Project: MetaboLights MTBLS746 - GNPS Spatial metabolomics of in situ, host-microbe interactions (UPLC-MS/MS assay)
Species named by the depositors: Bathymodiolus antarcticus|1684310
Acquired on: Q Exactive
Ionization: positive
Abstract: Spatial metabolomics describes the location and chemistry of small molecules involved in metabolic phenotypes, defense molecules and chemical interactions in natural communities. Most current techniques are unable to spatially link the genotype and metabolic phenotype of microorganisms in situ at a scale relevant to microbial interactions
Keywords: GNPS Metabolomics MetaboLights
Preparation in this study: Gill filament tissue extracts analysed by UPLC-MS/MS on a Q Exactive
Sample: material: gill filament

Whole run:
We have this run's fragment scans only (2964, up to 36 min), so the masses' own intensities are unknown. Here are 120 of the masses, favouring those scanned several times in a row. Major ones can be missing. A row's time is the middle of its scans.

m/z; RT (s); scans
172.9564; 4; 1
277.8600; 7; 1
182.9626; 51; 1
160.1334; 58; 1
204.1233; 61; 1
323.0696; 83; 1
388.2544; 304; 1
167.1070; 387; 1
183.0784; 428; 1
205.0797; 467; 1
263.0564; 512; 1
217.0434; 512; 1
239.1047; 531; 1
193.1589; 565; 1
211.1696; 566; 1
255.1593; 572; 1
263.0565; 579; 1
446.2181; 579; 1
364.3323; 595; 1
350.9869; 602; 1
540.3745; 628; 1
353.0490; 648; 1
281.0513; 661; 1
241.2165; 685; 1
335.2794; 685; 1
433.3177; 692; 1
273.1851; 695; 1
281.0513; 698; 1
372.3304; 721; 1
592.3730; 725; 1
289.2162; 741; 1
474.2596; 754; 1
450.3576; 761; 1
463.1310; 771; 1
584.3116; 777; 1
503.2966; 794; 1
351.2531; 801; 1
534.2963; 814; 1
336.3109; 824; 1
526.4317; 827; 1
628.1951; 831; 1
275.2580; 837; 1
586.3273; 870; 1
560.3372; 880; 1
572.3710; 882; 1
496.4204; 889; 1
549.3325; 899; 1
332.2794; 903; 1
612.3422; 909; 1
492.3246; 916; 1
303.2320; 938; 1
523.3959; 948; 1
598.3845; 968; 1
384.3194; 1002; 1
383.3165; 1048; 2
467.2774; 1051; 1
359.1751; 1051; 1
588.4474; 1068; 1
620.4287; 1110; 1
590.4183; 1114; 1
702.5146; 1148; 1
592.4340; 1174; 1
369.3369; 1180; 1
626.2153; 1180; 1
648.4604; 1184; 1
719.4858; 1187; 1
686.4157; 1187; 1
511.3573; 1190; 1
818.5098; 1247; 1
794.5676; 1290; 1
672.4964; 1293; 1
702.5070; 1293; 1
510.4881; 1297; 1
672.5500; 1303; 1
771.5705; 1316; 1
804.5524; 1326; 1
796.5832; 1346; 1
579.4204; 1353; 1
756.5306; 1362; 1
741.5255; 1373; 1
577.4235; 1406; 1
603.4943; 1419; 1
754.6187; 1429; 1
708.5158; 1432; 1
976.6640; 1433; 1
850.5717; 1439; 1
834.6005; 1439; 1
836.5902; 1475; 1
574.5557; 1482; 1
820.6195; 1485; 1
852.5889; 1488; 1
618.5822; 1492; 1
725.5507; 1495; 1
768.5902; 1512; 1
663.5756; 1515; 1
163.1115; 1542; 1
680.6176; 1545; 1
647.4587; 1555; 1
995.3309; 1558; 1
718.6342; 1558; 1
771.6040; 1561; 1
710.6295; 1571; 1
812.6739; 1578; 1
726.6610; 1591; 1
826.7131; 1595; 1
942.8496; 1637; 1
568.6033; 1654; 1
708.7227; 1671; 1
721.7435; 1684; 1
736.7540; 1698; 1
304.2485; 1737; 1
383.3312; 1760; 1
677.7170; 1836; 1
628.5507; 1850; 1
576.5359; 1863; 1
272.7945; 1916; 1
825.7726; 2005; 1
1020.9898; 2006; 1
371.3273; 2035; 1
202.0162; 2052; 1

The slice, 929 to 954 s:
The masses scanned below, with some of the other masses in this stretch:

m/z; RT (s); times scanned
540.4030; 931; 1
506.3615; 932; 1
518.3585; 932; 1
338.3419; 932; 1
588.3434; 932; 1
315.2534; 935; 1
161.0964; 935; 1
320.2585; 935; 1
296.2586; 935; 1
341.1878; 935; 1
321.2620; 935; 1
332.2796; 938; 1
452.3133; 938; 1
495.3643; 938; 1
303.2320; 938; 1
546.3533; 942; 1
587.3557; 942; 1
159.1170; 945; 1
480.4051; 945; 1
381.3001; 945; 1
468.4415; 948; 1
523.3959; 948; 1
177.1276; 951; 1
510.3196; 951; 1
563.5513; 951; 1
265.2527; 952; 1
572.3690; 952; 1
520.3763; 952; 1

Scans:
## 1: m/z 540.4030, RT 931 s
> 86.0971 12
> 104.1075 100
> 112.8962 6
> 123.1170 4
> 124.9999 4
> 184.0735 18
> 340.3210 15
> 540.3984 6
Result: C27H59NO7P+; most likely C27H58NO7P as [M+H]+. No structure assigned. Likely class: Glycerophospholipids.
Peak assignments:
- 86.0971 = C5H12N+
- 104.1075 = C5H14NO+
- 184.0735 = C5H15NO4P+
- 540.3984 = precursor
Structure candidates for C27H58NO7P [M+H]+, most likely first:
- 0.12 CCCCCCCCCCCCCCCCC(COCC(O)COP(=O)([O-])OCC[N+](C)(C)C)OC (in silico)
- 0.04 CCCCCCCCCCCCCCCCCC(O)COCC(O)COP(=O)([O-])OCC[N+](C)(C)C (in silico)
- 0.84 not listed

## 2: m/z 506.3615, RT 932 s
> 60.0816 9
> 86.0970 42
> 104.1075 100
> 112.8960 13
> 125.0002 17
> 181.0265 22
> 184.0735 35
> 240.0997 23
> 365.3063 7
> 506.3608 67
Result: Lipid LPC O-18:2 (C26H52NO6P, [M+H]+); chains and positions are not fixed.
Peak assignments:
- 60.0816 = C3H10N+
- 86.0970 = C5H12N+
- 104.1075 = C5H14NO+
- 125.0002 = C2H6O4P+
- 181.0265 = C5H10O5P+
- 184.0735 = C5H15NO4P+
- 240.0997 = C8H19NO5P+
- 365.3063 = C23H41O3+
- 506.3608 = precursor

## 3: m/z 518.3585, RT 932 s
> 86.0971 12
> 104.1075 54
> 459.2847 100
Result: Probably LPC O-17:0, C25H54NO6P, as [M+Na]+.
Peak assignments:
- 86.0971 = C5H12N+
- 104.1075 = C5H14NO+
- 459.2847 = C22H45NaO6P+ (C3H9N lost)

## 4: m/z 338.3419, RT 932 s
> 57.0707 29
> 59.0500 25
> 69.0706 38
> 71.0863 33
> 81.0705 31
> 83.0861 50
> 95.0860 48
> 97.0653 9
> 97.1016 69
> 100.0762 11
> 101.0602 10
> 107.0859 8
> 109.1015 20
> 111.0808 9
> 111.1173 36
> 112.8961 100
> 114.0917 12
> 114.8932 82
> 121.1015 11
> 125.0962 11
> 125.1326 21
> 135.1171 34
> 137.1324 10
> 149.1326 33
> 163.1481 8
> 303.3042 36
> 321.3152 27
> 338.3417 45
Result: A weak lead: FA 22:1 amide, C22H43NO, [M+H]+.
Peak assignments:
- 57.0707 = C4H9+
- 59.0500 = C3H7O+
- 69.0706 = C5H9+
- 71.0863 = C5H11+
- 81.0705 = C6H9+
- 83.0861 = C6H11+
- 95.0860 = C7H11+
- 97.0653 = C6H9O+
- 97.1016 = C7H13+
- 100.0762 = C5H10NO+
- 107.0859 = C8H11+
- 109.1015 = C8H13+
- 111.0808 = C7H11O+
- 111.1173 = C8H15+
- 114.0917 = C6H12NO+
- 121.1015 = C9H13+
- 125.0962 = C8H13O+
- 125.1326 = C9H17+
- 135.1171 = C10H15+
- 137.1324 = C10H17+
- 149.1326 = C11H17+
- 163.1481 = C12H19+
- 338.3417 = precursor

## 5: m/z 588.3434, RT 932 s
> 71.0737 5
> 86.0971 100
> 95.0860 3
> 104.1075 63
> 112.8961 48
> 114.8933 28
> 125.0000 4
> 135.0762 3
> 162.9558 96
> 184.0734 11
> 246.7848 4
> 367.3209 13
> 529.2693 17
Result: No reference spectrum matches. Ranked ion formulas (unconfirmed): C28H56KNO7P+, score 0.75. Top candidate: [M+K]+ of C28H56NO7P. If C28H56KNO7P+: fragments: 529.2693 C25H47KO7P+, 367.3209 C23H43O3+, 162.9558 C2H5KO4P+, 104.1075 C5H14NO+, 86.0971 C5H12N+.

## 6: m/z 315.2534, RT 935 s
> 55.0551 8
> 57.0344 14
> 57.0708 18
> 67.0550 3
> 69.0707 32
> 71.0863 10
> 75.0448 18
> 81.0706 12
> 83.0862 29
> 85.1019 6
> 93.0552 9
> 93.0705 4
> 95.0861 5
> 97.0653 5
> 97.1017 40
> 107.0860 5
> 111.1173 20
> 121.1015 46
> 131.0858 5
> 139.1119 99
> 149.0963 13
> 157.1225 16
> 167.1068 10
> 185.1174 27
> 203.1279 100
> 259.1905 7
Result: Putatively Dibutyl sebacate (C18H34O4, [M+H]+): CCCCOC(=O)CCCCCCCCC(=O)OCCCC. Belongs to Lipids and lipid-like molecules / Fatty Acyls.
Peak assignments:
- 55.0551 = C4H7+
- 57.0708 = C4H9+ (*CCCC)
- 67.0550 = C5H7+
- 69.0707 = C5H9+
- 81.0706 = C6H9+
- 93.0705 = C7H9+
- 95.0861 = C7H11+
- 97.0653 = C6H9O+
- 97.1017 = C7H13+
- 107.0860 = C8H11+
- 111.1173 = C8H15+
- 121.1015 = C9H13+
- 131.0858 = C10H11+
- 139.1119 = C9H15O+
- 149.0963 = C10H13O+
- 157.1225 = C9H17O2+ (*CCCCC(=O)OCCCC)
- 167.1068 = C10H15O2+
- 185.1174 = C10H17O3+
- 203.1279 = C10H19O4+
- 259.1905 = C14H27O4+ (*OC(=O)CCCCCCCCC(=O)OCCCC)

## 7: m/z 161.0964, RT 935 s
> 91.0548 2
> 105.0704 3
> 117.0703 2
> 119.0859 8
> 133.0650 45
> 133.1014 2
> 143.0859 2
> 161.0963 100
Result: Ion formula C11H13O+; adduct and structure open.
Peak assignments:
- 91.0548 = C7H7+ (C4H6O lost)
- 105.0704 = C8H9+ (C3H4O lost)
- 119.0859 = C9H11+ (C2H2O lost)
- 133.0650 = C9H9O+ (C2H4 lost)
- 133.1014 = C10H13+ (CO lost)
- 143.0859 = C11H11+ (H2O lost)
- 161.0963 = precursor

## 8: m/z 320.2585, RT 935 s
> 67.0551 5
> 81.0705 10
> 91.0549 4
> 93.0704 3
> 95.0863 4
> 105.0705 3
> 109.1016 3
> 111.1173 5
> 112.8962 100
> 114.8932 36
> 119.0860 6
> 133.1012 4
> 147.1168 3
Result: Ion formula C20H34NO2+; adduct and structure open. Much of the strong signal is not assigned to this ion.

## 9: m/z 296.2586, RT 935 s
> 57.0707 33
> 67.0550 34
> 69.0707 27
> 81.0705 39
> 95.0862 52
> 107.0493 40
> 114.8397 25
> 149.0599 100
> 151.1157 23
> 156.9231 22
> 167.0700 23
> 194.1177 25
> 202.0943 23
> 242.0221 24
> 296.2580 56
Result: Ion formula C18H34NO2+; adduct and structure open.

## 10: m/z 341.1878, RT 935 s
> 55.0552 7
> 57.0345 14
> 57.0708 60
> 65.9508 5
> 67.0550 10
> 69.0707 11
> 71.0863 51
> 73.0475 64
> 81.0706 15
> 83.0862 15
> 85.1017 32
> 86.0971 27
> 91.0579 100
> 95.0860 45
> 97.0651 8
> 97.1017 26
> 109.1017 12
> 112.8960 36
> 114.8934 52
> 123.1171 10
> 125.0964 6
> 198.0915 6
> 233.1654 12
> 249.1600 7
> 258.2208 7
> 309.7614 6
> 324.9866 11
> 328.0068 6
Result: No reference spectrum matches. No formula scored well. Small ions: 125.0964 C8H13O+, 123.1171 C9H15+, 109.1017 C8H13+, 97.1017 C7H13+, 97.0651 C6H9O+, 95.0860 C7H11+, 86.0971 C5H12N+, 85.1017 C6H13+, 83.0862 C6H11+, 81.0706 C6H9+, 71.0863 C5H11+, 67.0550 C5H7+. Possible markers: 86.0971 (leucine or isoleucine immonium).

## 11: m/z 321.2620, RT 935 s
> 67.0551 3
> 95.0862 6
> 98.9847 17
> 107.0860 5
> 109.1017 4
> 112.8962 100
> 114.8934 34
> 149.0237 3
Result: Ion formula C20H34NO2+; adduct and structure open. The selected precursor is its M+1 isotope peak.

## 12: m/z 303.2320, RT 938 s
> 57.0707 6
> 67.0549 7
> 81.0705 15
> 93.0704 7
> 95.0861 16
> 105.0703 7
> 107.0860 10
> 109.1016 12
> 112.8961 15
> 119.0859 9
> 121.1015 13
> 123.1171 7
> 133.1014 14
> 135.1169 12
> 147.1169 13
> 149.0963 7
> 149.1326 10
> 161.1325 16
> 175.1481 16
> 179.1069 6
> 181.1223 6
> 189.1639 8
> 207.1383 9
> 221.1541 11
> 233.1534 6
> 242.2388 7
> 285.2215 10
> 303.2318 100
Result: Ion formula C20H31O2+; adduct and structure open.
Peak assignments:
- 57.0707 = C4H9+
- 67.0549 = C5H7+
- 81.0705 = C6H9+
- 93.0704 = C7H9+
- 95.0861 = C7H11+
- 105.0703 = C8H9+
- 107.0860 = C8H11+
- 109.1016 = C8H13+
- 119.0859 = C9H11+
- 121.1015 = C9H13+
- 123.1171 = C9H15+
- 133.1014 = C10H13+
- 135.1169 = C10H15+
- 147.1169 = C11H15+
- 149.0963 = C10H13O+
- 149.1326 = C11H17+
- 161.1325 = C12H17+
- 175.1481 = C13H19+
- 179.1069 = C11H15O2+
- 181.1223 = C11H17O2+
- 189.1639 = C14H21+
- 207.1383 = C13H19O2+ (C7H12 lost)
- 221.1541 = C14H21O2+ (C6H10 lost)
- 285.2215 = C20H29O+ (H2O lost)
- 303.2318 = precursor

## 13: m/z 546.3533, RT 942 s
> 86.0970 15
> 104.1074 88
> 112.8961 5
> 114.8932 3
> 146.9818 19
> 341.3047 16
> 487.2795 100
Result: Lipid LPC 18:0 (C26H54NO7P, [M+Na]+), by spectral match. Branching and the place of the chain on the backbone are not determined.
Peak assignments:
- 86.0970 = C5H12N+
- 104.1074 = C5H14NO+
- 146.9818 = C2H5NaO4P+

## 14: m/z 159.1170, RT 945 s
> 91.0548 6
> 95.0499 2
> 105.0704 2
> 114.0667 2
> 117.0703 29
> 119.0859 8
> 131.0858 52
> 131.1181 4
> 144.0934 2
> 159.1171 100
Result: Ion formula C12H15+; adduct and structure open. May be an in-source fragment.
Peak assignments:
- 91.0548 = C7H7+ (C5H8 lost)
- 105.0704 = C8H9+ (C4H6 lost)
- 117.0703 = C9H9+ (C3H6 lost)
- 119.0859 = C9H11+ (C3H4 lost)
- 131.0858 = C10H11+ (C2H4 lost)
- 159.1171 = precursor

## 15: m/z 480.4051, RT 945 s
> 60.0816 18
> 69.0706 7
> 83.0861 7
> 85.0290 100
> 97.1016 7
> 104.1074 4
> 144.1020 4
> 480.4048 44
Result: Ion formula C29H54NO4+; adduct and structure open. Likely class: Fatty Acyls.
Peak assignments:
- 60.0816 = C3H10N+
- 69.0706 = C5H9+
- 83.0861 = C6H11+
- 85.0290 = C4H5O2+
- 97.1016 = C7H13+
- 144.1020 = C7H14NO2+
- 480.4048 = precursor

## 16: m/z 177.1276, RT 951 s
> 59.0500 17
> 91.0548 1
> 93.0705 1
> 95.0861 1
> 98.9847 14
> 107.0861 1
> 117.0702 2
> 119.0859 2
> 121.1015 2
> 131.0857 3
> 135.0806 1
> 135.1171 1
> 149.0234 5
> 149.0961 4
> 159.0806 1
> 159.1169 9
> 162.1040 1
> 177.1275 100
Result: Ion formula C12H17O+; adduct and structure open.
Peak assignments:
- 59.0500 = C3H7O+
- 91.0548 = C7H7+ (C5H10O lost)
- 95.0861 = C7H11+ (C5H6O lost)
- 107.0861 = C8H11+ (C4H6O lost)
- 117.0702 = C9H9+ (C3H8O lost)
- 119.0859 = C9H11+ (C3H6O lost)
- 121.1015 = C9H13+ (C3H4O lost)
- 131.0857 = C10H11+ (C2H6O lost)
- 135.1171 = C10H15+ (C2H2O lost)
- 149.0961 = C10H13O+ (C2H4 lost)
- 159.1169 = C12H15+ (H2O lost)
- 177.1275 = precursor

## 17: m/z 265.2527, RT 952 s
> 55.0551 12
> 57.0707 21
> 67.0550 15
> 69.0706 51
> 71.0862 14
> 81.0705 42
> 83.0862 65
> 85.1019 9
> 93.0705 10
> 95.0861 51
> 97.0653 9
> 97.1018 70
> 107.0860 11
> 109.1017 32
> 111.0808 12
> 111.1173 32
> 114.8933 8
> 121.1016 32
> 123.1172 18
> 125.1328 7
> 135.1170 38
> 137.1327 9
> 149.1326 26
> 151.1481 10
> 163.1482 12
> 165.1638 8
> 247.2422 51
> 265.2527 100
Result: Ion formula C18H33O+; adduct and structure open. Likely class: Fatty Acyls.
Peak assignments:
- 55.0551 = C4H7+
- 57.0707 = C4H9+
- 67.0550 = C5H7+
- 69.0706 = C5H9+
- 71.0862 = C5H11+
- 81.0705 = C6H9+
- 83.0862 = C6H11+
- 85.1019 = C6H13+
- 93.0705 = C7H9+
- 95.0861 = C7H11+
- 97.0653 = C6H9O+
- 97.1018 = C7H13+
- 107.0860 = C8H11+
- 109.1017 = C8H13+
- 111.0808 = C7H11O+
- 111.1173 = C8H15+
- 121.1016 = C9H13+
- 123.1172 = C9H15+
- 125.1328 = C9H17+
- 135.1170 = C10H15+
- 137.1327 = C10H17+
- 149.1326 = C11H17+
- 151.1481 = C11H19+
- 163.1482 = C12H19+
- 165.1638 = C12H21+
- 247.2422 = C18H31+ (H2O lost)
- 265.2527 = precursor

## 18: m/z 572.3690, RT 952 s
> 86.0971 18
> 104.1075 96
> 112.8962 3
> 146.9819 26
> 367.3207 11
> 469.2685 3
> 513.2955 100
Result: C28H56NNaO7P+; most likely C28H56NO7P as [M+Na]+. No structure assigned. Likely class: Glycerophospholipids.
Peak assignments:
- 86.0971 = C5H12N+
- 104.1075 = C5H14NO+
- 146.9819 = C2H5NaO4P+
- 367.3207 = C21H44NaO3+
- 513.2955 = C25H47NaO7P+ (C3H9N lost)

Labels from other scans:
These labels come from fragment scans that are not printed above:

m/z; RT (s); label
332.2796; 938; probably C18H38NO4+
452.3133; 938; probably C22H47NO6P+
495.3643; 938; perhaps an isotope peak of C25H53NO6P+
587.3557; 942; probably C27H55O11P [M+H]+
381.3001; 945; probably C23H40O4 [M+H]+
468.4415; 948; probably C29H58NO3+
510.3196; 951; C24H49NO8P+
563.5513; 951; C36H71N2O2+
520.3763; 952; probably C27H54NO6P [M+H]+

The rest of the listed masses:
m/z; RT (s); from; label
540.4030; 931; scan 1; probably C27H58NO7P [M+H]+
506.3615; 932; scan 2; LPC O-18:2, C26H52NO6P [M+H]+
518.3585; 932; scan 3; likely LPC O-17:0, C25H54NO6P [M+Na]+
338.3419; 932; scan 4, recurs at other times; tentatively FA 22:1 amide, C22H43NO [M+H]+, usually a lab contaminant (perhaps background, or a peak's tail)
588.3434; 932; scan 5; not assigned
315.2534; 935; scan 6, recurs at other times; putatively Dibutyl sebacate, C18H34O4 [M+H]+, usually a lab contaminant (perhaps background, or a peak's tail)
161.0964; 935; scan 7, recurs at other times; C11H13O+ (perhaps background, or a peak's tail)
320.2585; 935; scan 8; probably C20H34NO2+ (the spectrum may be mixed)
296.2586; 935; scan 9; probably C18H34NO2+
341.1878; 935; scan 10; not assigned
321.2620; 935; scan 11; perhaps an isotope peak of C20H34NO2+
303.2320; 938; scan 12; C20H31O2+
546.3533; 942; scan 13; putatively LPC 18:0, C26H54NO7P [M+Na]+
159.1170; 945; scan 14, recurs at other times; C12H15+ (perhaps background, or a peak's tail)
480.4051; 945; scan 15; C29H54NO4+
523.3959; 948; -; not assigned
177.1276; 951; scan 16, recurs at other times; C12H17O+ (perhaps background, or a peak's tail)
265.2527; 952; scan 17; C18H33O+
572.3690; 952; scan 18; probably C28H56NO7P [M+Na]+